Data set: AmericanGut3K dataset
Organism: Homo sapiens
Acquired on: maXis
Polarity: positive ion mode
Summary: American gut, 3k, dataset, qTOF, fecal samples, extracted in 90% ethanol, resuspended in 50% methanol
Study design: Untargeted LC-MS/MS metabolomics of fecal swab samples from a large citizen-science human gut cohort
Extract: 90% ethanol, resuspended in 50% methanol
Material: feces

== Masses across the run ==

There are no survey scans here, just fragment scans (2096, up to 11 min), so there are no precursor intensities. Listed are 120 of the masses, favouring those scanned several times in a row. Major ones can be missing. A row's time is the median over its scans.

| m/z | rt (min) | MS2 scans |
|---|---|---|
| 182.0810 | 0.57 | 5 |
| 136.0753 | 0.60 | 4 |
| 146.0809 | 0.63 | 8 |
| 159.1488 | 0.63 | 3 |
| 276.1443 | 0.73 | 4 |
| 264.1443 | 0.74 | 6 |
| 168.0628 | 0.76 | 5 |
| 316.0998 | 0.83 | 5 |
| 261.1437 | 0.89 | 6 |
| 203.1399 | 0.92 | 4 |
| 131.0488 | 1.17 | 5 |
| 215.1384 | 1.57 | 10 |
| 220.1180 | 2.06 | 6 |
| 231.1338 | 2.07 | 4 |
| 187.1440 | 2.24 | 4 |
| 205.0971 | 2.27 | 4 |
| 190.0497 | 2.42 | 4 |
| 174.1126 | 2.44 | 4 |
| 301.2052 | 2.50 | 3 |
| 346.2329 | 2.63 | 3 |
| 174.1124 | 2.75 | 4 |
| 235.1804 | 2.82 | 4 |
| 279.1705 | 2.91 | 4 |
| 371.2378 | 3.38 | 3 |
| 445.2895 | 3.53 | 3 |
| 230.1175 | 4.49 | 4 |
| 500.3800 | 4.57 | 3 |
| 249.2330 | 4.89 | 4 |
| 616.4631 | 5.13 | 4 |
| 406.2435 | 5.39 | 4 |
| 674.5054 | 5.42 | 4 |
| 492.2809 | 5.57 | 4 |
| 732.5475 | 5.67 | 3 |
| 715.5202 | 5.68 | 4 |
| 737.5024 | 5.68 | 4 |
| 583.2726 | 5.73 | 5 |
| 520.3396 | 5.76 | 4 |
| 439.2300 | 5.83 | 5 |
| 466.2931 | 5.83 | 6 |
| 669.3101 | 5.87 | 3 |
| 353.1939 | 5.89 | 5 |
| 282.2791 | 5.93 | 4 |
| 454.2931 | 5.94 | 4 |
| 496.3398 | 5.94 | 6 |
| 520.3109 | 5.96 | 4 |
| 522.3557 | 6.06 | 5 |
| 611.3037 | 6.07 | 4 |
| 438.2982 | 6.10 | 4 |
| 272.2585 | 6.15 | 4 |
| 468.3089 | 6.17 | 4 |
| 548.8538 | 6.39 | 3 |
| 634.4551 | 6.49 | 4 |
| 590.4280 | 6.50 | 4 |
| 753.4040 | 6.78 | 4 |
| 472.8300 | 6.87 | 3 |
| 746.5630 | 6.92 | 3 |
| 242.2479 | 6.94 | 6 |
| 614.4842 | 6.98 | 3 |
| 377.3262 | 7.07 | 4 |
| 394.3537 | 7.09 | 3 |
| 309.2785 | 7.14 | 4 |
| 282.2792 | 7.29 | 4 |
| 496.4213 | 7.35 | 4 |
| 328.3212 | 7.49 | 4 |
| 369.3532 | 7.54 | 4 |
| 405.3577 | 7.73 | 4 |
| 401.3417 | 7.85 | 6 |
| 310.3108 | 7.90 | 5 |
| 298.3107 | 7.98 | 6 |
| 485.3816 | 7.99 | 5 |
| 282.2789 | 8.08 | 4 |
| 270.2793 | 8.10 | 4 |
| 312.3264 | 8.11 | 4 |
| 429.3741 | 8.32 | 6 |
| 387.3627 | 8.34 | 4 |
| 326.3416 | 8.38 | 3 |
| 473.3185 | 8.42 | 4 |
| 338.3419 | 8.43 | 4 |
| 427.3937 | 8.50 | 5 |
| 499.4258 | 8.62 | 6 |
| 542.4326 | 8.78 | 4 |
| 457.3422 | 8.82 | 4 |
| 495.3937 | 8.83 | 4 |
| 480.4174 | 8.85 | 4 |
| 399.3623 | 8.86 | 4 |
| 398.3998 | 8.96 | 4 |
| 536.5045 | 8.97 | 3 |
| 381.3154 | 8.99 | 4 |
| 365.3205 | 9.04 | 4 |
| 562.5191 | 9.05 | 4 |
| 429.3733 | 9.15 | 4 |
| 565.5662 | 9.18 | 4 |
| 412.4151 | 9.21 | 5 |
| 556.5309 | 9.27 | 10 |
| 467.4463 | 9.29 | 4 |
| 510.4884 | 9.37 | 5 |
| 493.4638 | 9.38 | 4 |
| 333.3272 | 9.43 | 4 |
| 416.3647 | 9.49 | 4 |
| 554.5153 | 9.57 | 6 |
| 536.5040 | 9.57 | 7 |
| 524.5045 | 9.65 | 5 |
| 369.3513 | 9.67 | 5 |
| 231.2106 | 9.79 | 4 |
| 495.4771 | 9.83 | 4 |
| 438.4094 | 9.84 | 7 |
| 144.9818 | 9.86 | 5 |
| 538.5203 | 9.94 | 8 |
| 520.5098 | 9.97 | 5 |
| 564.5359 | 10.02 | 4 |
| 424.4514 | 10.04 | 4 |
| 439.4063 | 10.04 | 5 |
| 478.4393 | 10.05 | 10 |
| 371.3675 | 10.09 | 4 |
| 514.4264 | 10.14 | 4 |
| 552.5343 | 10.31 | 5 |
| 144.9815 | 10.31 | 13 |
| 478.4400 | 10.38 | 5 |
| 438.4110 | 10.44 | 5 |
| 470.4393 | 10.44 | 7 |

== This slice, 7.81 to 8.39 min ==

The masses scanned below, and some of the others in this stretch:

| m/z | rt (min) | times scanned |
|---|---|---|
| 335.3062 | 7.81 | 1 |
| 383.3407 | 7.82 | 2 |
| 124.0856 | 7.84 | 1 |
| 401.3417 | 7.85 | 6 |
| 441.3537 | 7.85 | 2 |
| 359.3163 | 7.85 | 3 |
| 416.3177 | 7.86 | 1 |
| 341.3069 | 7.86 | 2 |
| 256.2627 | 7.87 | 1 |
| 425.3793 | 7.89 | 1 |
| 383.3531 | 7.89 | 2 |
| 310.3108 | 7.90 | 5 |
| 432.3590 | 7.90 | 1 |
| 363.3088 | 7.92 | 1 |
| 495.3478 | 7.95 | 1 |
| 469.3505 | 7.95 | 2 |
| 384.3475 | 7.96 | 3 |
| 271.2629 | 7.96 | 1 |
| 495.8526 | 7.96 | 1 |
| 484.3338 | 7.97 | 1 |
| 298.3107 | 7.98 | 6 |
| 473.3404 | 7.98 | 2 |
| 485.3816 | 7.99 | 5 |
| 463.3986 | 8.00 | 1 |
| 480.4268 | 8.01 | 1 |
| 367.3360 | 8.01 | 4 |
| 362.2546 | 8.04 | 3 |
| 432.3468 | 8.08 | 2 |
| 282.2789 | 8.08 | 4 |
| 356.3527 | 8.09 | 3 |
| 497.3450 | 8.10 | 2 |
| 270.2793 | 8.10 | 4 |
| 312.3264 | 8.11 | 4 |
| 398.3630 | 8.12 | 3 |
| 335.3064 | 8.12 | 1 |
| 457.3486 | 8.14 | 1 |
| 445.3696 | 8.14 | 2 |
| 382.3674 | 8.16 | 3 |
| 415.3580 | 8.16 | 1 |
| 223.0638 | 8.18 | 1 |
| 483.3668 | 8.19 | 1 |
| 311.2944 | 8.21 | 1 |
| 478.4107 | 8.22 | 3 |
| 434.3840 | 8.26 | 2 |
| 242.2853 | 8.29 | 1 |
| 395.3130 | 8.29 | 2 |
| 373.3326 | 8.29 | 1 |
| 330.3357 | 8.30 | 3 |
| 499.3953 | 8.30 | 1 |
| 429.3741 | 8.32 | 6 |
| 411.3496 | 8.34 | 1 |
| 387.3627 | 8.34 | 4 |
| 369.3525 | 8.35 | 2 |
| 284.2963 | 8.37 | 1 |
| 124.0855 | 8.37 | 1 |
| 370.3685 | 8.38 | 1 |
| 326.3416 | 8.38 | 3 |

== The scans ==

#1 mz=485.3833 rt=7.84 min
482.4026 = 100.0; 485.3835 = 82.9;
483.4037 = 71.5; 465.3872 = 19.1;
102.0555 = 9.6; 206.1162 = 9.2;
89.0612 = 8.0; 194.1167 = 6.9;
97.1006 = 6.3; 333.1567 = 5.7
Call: Ion formula probably C28H53O6+. A better scan would help confirm this. Some main peaks are unassigned, so the spectrum may be mixed.

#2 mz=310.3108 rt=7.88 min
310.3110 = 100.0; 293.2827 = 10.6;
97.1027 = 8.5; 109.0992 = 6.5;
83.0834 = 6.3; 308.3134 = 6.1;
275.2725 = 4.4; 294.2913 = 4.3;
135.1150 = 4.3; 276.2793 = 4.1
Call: Likely the lipid FA 20:1 amide (C20H39NO, [M+H]+).

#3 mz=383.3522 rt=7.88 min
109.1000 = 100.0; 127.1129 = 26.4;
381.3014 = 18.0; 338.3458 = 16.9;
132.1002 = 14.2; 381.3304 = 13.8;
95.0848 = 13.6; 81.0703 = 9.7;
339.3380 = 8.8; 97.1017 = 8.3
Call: Ion formula probably C24H47O3+. Estimated probability 0.87.
Annotated peaks:
- 81.0703 C6H9+
- 95.0848 C7H11+
- 97.1017 C7H13+
- 109.1000 C8H13+

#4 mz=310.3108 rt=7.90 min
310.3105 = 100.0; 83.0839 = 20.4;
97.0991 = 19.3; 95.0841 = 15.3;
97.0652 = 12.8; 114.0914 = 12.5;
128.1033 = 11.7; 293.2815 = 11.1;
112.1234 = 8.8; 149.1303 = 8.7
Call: Ion formula probably C20H40NO+.

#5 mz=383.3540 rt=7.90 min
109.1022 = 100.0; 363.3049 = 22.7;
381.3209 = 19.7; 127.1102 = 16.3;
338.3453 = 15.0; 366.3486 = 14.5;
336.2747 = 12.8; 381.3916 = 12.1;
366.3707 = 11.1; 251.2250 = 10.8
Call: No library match. No confident formula.

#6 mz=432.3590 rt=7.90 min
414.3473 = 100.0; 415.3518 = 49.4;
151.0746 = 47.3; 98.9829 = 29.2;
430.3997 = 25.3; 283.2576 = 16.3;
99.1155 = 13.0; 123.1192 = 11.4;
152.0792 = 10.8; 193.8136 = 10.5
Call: Ion formula probably C26H46N3O2+. A better scan would help confirm this.

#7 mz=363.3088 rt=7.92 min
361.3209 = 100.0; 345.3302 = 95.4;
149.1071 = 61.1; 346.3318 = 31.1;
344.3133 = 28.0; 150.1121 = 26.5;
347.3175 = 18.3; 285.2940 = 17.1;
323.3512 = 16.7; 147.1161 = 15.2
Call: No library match. No confident formula. Small ions: 149.1071 C9H13N2+, 147.1161 C11H15+.

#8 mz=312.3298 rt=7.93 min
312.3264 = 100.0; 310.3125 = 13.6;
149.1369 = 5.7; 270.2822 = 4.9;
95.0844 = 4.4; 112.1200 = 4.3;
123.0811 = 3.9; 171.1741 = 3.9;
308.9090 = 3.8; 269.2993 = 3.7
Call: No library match. No confident formula. Losses from the precursor: C3H6 to 270.2822.

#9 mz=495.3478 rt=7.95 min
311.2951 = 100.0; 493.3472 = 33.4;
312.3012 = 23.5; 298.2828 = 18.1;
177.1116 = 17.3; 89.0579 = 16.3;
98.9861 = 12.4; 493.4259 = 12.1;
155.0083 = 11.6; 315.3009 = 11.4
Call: Ion formula probably C32H47O4+. A better scan would help confirm this.

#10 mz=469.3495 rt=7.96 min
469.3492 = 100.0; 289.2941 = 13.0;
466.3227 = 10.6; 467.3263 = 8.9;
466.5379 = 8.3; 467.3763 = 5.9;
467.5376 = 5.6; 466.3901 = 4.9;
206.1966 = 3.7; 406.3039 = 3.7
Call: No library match. No confident formula.

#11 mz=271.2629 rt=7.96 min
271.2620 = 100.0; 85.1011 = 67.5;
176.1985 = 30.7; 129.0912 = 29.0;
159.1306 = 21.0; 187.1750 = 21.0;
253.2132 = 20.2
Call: Ion formula probably C17H35O2+. Estimated probability 0.71.
Annotated peaks:
- 85.1011 C6H13+
- 129.0912 C7H13O2+
- 271.2620 C17H35O2+ (precursor)

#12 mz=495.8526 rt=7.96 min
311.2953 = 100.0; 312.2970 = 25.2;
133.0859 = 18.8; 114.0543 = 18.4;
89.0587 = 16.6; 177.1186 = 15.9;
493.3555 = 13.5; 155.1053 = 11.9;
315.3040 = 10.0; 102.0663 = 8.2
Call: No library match. No confident formula. Small ions: 133.0859 C6H13O3+, 114.0543 C5H8NO2+, 102.0663 C3H8N3O+. Commonly read as 133.0859 (polyethylene glycol unit), though other structures fit.

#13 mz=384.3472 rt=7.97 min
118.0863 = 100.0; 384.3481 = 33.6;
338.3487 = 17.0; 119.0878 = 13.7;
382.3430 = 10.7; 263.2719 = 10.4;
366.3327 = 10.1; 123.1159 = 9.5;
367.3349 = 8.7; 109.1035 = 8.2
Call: Likely formula C23H45NO3 ([M+H]+, ion C23H46NO3+). Estimated probability 0.88. Likely class: Carboxylic acids and derivatives.
Annotated peaks:
- 118.0863 C5H12NO2+
- 123.1159 C9H15+
- 263.2719 C19H35+
- 384.3481 C23H46NO3+ (precursor)

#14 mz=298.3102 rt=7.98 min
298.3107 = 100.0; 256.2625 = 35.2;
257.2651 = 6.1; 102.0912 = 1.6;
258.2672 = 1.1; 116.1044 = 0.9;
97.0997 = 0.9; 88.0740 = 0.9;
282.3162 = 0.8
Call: Likely formula C19H39NO ([M+H]+, ion C19H40NO+). Estimated probability 0.87.
Annotated peaks:
- 102.0912 C5H12NO+
- 256.2625 C16H34NO+ (loss of C3H6)
- 298.3107 C19H40NO+ (precursor)

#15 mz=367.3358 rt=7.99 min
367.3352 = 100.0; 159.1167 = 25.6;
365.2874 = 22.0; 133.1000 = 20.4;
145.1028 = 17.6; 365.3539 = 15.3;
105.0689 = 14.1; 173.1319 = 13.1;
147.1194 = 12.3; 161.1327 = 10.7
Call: Composition C27H43+; not identified further.

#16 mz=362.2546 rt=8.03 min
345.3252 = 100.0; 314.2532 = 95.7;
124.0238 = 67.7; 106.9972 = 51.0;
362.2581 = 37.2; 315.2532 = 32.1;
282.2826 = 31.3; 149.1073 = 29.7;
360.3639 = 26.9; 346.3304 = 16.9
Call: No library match. No confident formula. Small ions: 149.1073 C9H13N2+.

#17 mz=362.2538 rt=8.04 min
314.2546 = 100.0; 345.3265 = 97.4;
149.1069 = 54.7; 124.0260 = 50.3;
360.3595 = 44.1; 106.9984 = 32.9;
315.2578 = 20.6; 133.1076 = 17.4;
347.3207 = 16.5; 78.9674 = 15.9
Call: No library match. No confident formula. Small ions: 149.1069 C9H13N2+.

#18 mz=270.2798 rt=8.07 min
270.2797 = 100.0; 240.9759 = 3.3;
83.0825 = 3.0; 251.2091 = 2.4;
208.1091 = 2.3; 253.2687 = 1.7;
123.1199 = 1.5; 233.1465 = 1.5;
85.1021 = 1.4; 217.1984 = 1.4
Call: Composition C17H36NO+; not identified further. A better scan would help confirm this.

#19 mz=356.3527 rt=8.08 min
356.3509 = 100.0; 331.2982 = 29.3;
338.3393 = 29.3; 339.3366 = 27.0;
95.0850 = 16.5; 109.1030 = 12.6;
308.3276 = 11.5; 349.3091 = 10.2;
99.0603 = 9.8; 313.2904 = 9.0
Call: Ion formula probably C22H46NO2+.

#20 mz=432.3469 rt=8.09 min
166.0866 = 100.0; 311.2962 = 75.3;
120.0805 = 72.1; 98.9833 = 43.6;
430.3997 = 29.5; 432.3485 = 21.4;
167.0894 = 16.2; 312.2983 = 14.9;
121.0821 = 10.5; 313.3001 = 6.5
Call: Composition C27H46NO3+; not identified further. A better scan would help confirm this.

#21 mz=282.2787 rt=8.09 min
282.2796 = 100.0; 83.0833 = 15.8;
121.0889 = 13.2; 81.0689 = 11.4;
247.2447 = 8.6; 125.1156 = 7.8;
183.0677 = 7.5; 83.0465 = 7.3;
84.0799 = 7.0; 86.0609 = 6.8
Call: Ion formula probably C18H36NO+.

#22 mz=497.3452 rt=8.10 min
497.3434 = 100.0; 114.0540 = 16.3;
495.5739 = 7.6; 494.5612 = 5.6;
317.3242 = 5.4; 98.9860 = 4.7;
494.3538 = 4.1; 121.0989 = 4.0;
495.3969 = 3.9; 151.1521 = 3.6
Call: Composition C26H50NaO7+; not identified further. This ion alone may not settle the call.

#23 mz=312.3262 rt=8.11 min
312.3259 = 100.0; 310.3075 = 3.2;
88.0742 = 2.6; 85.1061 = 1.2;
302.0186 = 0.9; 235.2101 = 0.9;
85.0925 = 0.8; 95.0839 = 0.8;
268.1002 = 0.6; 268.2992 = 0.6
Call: Ion formula probably C20H42NO+. A better scan would help confirm this.

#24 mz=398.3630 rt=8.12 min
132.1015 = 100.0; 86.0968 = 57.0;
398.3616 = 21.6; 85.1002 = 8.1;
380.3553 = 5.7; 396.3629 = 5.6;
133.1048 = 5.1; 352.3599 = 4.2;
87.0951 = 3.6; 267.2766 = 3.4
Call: Tentatively 4-methyl-2-(octadecanoylamino)pentanoic acid, CCCCCCCCCCCCCCCCCC(=O)NC(CC(C)C)C(=O)O or a related isomer (C24H47NO3, [M+H]+). Estimated probability 0.50.
Chance of each structure for C24H47NO3 [M+H]+:
- 0.35 4-methyl-2-(octadecanoylamino)pentanoic acid, CCCCCCCCCCCCCCCCCC(=O)NC(CC(C)C)C(=O)O
- 0.05 3-methyl-2-(octadecanoylamino)pentanoic acid, CCCCCCCCCCCCCCCCCC(=O)NC(C(=O)O)C(C)CC
- 0.60 not listed
Annotated peaks:
- 85.1002 C6H13+
- 86.0968 C5H12N+
- 132.1015 C6H14NO2+
- 398.3616 C24H48NO3+ (precursor)

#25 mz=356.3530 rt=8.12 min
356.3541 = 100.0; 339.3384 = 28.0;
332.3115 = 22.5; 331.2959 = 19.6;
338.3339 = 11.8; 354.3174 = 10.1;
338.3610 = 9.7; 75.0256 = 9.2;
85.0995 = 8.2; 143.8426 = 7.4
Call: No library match. No confident formula.

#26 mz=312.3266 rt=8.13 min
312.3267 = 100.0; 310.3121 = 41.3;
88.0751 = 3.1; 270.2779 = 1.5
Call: Composition C20H42NO+; not identified further. A better scan would help confirm this.

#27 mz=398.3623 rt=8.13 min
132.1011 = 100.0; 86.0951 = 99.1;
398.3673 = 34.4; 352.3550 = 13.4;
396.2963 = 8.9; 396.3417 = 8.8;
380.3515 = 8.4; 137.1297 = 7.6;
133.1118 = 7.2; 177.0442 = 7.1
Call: Composition C24H48NO3+; not identified further. A better scan would help confirm this.

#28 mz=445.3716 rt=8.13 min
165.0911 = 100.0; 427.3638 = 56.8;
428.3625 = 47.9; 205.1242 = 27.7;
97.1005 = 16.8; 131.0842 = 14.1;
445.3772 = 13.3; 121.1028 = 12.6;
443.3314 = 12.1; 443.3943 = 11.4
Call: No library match. No confident formula. Small ions: 165.0911 C10H13O2+, 97.1005 C7H13+.

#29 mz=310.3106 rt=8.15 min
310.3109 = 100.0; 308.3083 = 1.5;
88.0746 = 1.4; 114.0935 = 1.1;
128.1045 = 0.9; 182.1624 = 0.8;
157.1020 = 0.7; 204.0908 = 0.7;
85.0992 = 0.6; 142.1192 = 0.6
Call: Ion formula probably C20H40NO+. A better scan would help confirm this.

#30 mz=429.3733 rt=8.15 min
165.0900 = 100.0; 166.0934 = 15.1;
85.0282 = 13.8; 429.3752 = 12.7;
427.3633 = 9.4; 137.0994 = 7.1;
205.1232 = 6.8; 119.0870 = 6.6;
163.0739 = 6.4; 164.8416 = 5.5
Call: Likely formula C29H48O2 ([M+H]+, ion C29H49O2+). A better scan would help confirm this. Estimated probability 0.79.
Chance of each structure for C29H48O2 [M+H]+:
- 0.17 Cc1c(C)c2c(c(C)c1O)CCC(C)(C=CCC(C)CCCC(C)CCCC(C)C)O2
- 0.05 Cc1c(C)c2c(c(C)c1O)CCC(C)(CCCC(C)CCCC(C)CCC1CC1C)O2
- 0.04 C=C(C)C(CCC(C)CCCC(C)C)CCC1(C)CCc2c(C)c(O)c(C)c(C)c2O1
- 0.03 CCCCCCCCCCCCCC=CCC1(C)CCc2c(C)c(O)c(C)c(C)c2O1
- 0.71 not listed
Annotated peaks:
- 85.0282 C4H5O2+
- 165.0900 C10H13O2+
- 429.3752 C29H49O2+ (precursor)

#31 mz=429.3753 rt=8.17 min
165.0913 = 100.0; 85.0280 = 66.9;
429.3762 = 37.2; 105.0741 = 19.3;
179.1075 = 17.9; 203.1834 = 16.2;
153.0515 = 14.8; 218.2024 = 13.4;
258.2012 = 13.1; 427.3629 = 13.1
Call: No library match. No confident formula. Small ions: 85.0280 C4H5O2+.

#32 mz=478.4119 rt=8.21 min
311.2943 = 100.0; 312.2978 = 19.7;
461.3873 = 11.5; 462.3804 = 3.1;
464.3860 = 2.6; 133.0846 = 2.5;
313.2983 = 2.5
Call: Composition C26H56NO6+; not identified further. Some main peaks are unassigned, so the spectrum may be mixed.

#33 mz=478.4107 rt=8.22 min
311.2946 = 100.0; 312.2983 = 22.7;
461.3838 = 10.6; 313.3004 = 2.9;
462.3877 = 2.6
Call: Composition C26H56NO6+; not identified further. Some main peaks are unassigned, so the spectrum may be mixed.

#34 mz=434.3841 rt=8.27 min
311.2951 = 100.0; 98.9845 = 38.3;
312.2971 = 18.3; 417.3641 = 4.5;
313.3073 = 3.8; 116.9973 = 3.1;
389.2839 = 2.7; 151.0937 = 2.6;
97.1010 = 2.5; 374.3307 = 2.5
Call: Composition C24H52NO5+; not identified further. Some main peaks are unassigned, so the spectrum may be mixed.

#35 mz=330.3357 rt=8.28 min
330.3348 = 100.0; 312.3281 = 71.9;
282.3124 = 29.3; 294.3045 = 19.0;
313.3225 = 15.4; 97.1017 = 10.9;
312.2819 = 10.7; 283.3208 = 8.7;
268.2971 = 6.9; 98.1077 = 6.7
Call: Ion formula probably C20H44NO2+. This ion alone may not settle the call.

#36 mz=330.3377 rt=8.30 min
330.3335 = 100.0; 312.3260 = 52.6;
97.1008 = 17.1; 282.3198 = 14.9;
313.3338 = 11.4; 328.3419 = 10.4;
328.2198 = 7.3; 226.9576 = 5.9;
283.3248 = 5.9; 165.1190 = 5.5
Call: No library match. No confident formula. Losses from the precursor: H2O to 312.3260. Small ions: 97.1008 C7H13+.

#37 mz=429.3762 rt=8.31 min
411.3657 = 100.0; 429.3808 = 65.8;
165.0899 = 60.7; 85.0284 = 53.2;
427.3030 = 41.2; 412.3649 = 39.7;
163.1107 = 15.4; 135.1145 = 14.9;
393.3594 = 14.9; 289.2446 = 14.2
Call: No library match. No confident formula. Losses from the precursor: H2O to 411.3657. Small ions: 85.0284 C4H5O2+.

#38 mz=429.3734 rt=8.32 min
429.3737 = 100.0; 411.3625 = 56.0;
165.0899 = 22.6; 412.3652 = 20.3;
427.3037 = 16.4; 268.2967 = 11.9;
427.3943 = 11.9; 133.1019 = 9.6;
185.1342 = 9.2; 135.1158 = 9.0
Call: Ion formula probably C29H49O2+.

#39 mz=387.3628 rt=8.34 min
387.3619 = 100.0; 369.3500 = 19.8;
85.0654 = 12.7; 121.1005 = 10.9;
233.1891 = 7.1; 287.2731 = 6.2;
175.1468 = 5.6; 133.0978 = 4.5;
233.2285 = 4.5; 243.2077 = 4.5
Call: Ion formula probably C27H47O+. Estimated probability 0.80.
Chance of each structure for C27H46O [M+H]+:
- 0.05 CC(C)CCCC(C)C1C(=O)CC2C3CCC4CCCCC4(C)C3CCC21C
- 0.03 5alpha-cholest-7-en-3beta-ol, CC(C)CCCC(C)C1CCC2C3=CCC4CC(O)CCC4(C)C3CCC21C
- 0.03 Cholestan-3-One, CC(C)CCCC(C)C1CCC2C3CCC4CC(=O)CCC4(C)C3CCC12C
- 0.89 not listed
Annotated peaks:
- 85.0654 C5H9O+
- 121.1005 C9H13+
- 175.1468 C13H19+
- 233.1891 C16H25O+
- 287.2731 C21H35+
- 369.3500 C27H45+ (loss of H2O)
- 387.3619 C27H47O+ (precursor)

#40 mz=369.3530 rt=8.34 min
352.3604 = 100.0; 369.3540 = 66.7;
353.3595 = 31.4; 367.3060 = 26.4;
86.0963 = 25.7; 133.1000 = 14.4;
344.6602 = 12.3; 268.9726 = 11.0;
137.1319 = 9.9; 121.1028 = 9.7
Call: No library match. No confident formula. Small ions: 137.1319 C10H17+, 86.0963 C5H12N+. Commonly read as 86.0963 (leucine or isoleucine immonium), though other structures fit.

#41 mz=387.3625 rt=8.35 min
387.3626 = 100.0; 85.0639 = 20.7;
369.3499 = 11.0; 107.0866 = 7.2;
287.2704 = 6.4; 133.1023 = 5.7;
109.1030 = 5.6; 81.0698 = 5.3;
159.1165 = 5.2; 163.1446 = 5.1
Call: Composition C27H47O+; not identified further.

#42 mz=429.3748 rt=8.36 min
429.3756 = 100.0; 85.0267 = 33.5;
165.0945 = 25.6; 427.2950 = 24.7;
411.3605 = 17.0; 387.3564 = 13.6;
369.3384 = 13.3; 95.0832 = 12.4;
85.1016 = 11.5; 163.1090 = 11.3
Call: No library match. No confident formula.

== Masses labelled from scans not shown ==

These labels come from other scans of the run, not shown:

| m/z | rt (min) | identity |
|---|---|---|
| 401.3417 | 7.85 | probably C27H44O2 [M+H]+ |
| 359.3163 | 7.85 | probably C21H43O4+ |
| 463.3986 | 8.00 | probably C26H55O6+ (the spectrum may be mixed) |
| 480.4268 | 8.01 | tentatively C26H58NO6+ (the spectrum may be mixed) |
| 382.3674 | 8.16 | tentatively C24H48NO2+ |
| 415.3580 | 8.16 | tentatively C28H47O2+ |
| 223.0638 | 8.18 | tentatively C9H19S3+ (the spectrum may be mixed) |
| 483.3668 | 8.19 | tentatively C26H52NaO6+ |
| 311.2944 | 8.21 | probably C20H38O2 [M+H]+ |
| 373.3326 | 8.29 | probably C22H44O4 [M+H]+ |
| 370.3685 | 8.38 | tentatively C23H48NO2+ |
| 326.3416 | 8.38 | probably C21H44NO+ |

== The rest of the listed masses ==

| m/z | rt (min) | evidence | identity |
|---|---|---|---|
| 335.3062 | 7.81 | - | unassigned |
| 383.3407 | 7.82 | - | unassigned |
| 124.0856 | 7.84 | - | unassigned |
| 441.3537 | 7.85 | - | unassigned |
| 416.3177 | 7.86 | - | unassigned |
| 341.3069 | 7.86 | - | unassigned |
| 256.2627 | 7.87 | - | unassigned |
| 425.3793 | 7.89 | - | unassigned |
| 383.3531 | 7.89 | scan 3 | tentatively C24H47O3+ |
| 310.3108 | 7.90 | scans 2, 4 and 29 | likely FA 20:1 amide, C20H39NO [M+H]+ |
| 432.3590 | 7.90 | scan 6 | tentatively C26H46N3O2+ |
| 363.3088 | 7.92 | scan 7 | unassigned |
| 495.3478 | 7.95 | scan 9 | tentatively C32H47O4+ |
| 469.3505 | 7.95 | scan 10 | unassigned |
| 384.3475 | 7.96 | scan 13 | probably C23H45NO3 [M+H]+ |
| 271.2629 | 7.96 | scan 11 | tentatively C17H35O2+ |
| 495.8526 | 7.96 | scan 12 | unassigned |
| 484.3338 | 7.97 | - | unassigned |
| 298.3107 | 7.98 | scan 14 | probably C19H39NO [M+H]+ |
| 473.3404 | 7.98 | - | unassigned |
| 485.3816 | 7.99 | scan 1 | tentatively C28H53O6+ (the spectrum may be mixed) |
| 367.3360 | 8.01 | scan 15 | probably C27H43+ |
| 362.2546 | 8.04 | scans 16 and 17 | unassigned |
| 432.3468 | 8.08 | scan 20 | probably C27H46NO3+ |
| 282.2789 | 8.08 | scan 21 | tentatively C18H36NO+ |
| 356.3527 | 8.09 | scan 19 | tentatively C22H46NO2+ |
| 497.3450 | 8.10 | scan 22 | probably C26H50NaO7+ |
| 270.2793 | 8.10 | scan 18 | probably C17H36NO+ |
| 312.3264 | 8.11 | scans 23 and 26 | tentatively C20H42NO+ |
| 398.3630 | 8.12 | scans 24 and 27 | tentatively 4-methyl-2-(octadecanoylamino)pentanoic acid or an isomer, C24H47NO3 [M+H]+ |
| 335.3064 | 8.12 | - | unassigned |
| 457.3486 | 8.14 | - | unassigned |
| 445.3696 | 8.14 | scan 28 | unassigned |
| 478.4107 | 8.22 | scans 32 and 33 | probably C26H56NO6+ (the spectrum may be mixed) |
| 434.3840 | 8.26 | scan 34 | probably C24H52NO5+ (the spectrum may be mixed) |
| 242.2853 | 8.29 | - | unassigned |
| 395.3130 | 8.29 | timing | probably [M+Na]+ of the molecule that gives 373.3326 (C22H44O4) |
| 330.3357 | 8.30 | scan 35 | tentatively C20H44NO2+ |
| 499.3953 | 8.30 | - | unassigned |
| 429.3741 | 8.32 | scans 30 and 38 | probably C29H48O2 [M+H]+ |
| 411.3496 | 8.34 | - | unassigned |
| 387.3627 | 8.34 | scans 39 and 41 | tentatively C27H47O+ |
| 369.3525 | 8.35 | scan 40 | unassigned |
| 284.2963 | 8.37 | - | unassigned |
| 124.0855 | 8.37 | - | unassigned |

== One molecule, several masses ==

- At 8.29 min, 2 masses probably come from one molecule, C22H44O4: 373.3326 [M+H]+ and 395.3130 [M+Na]+.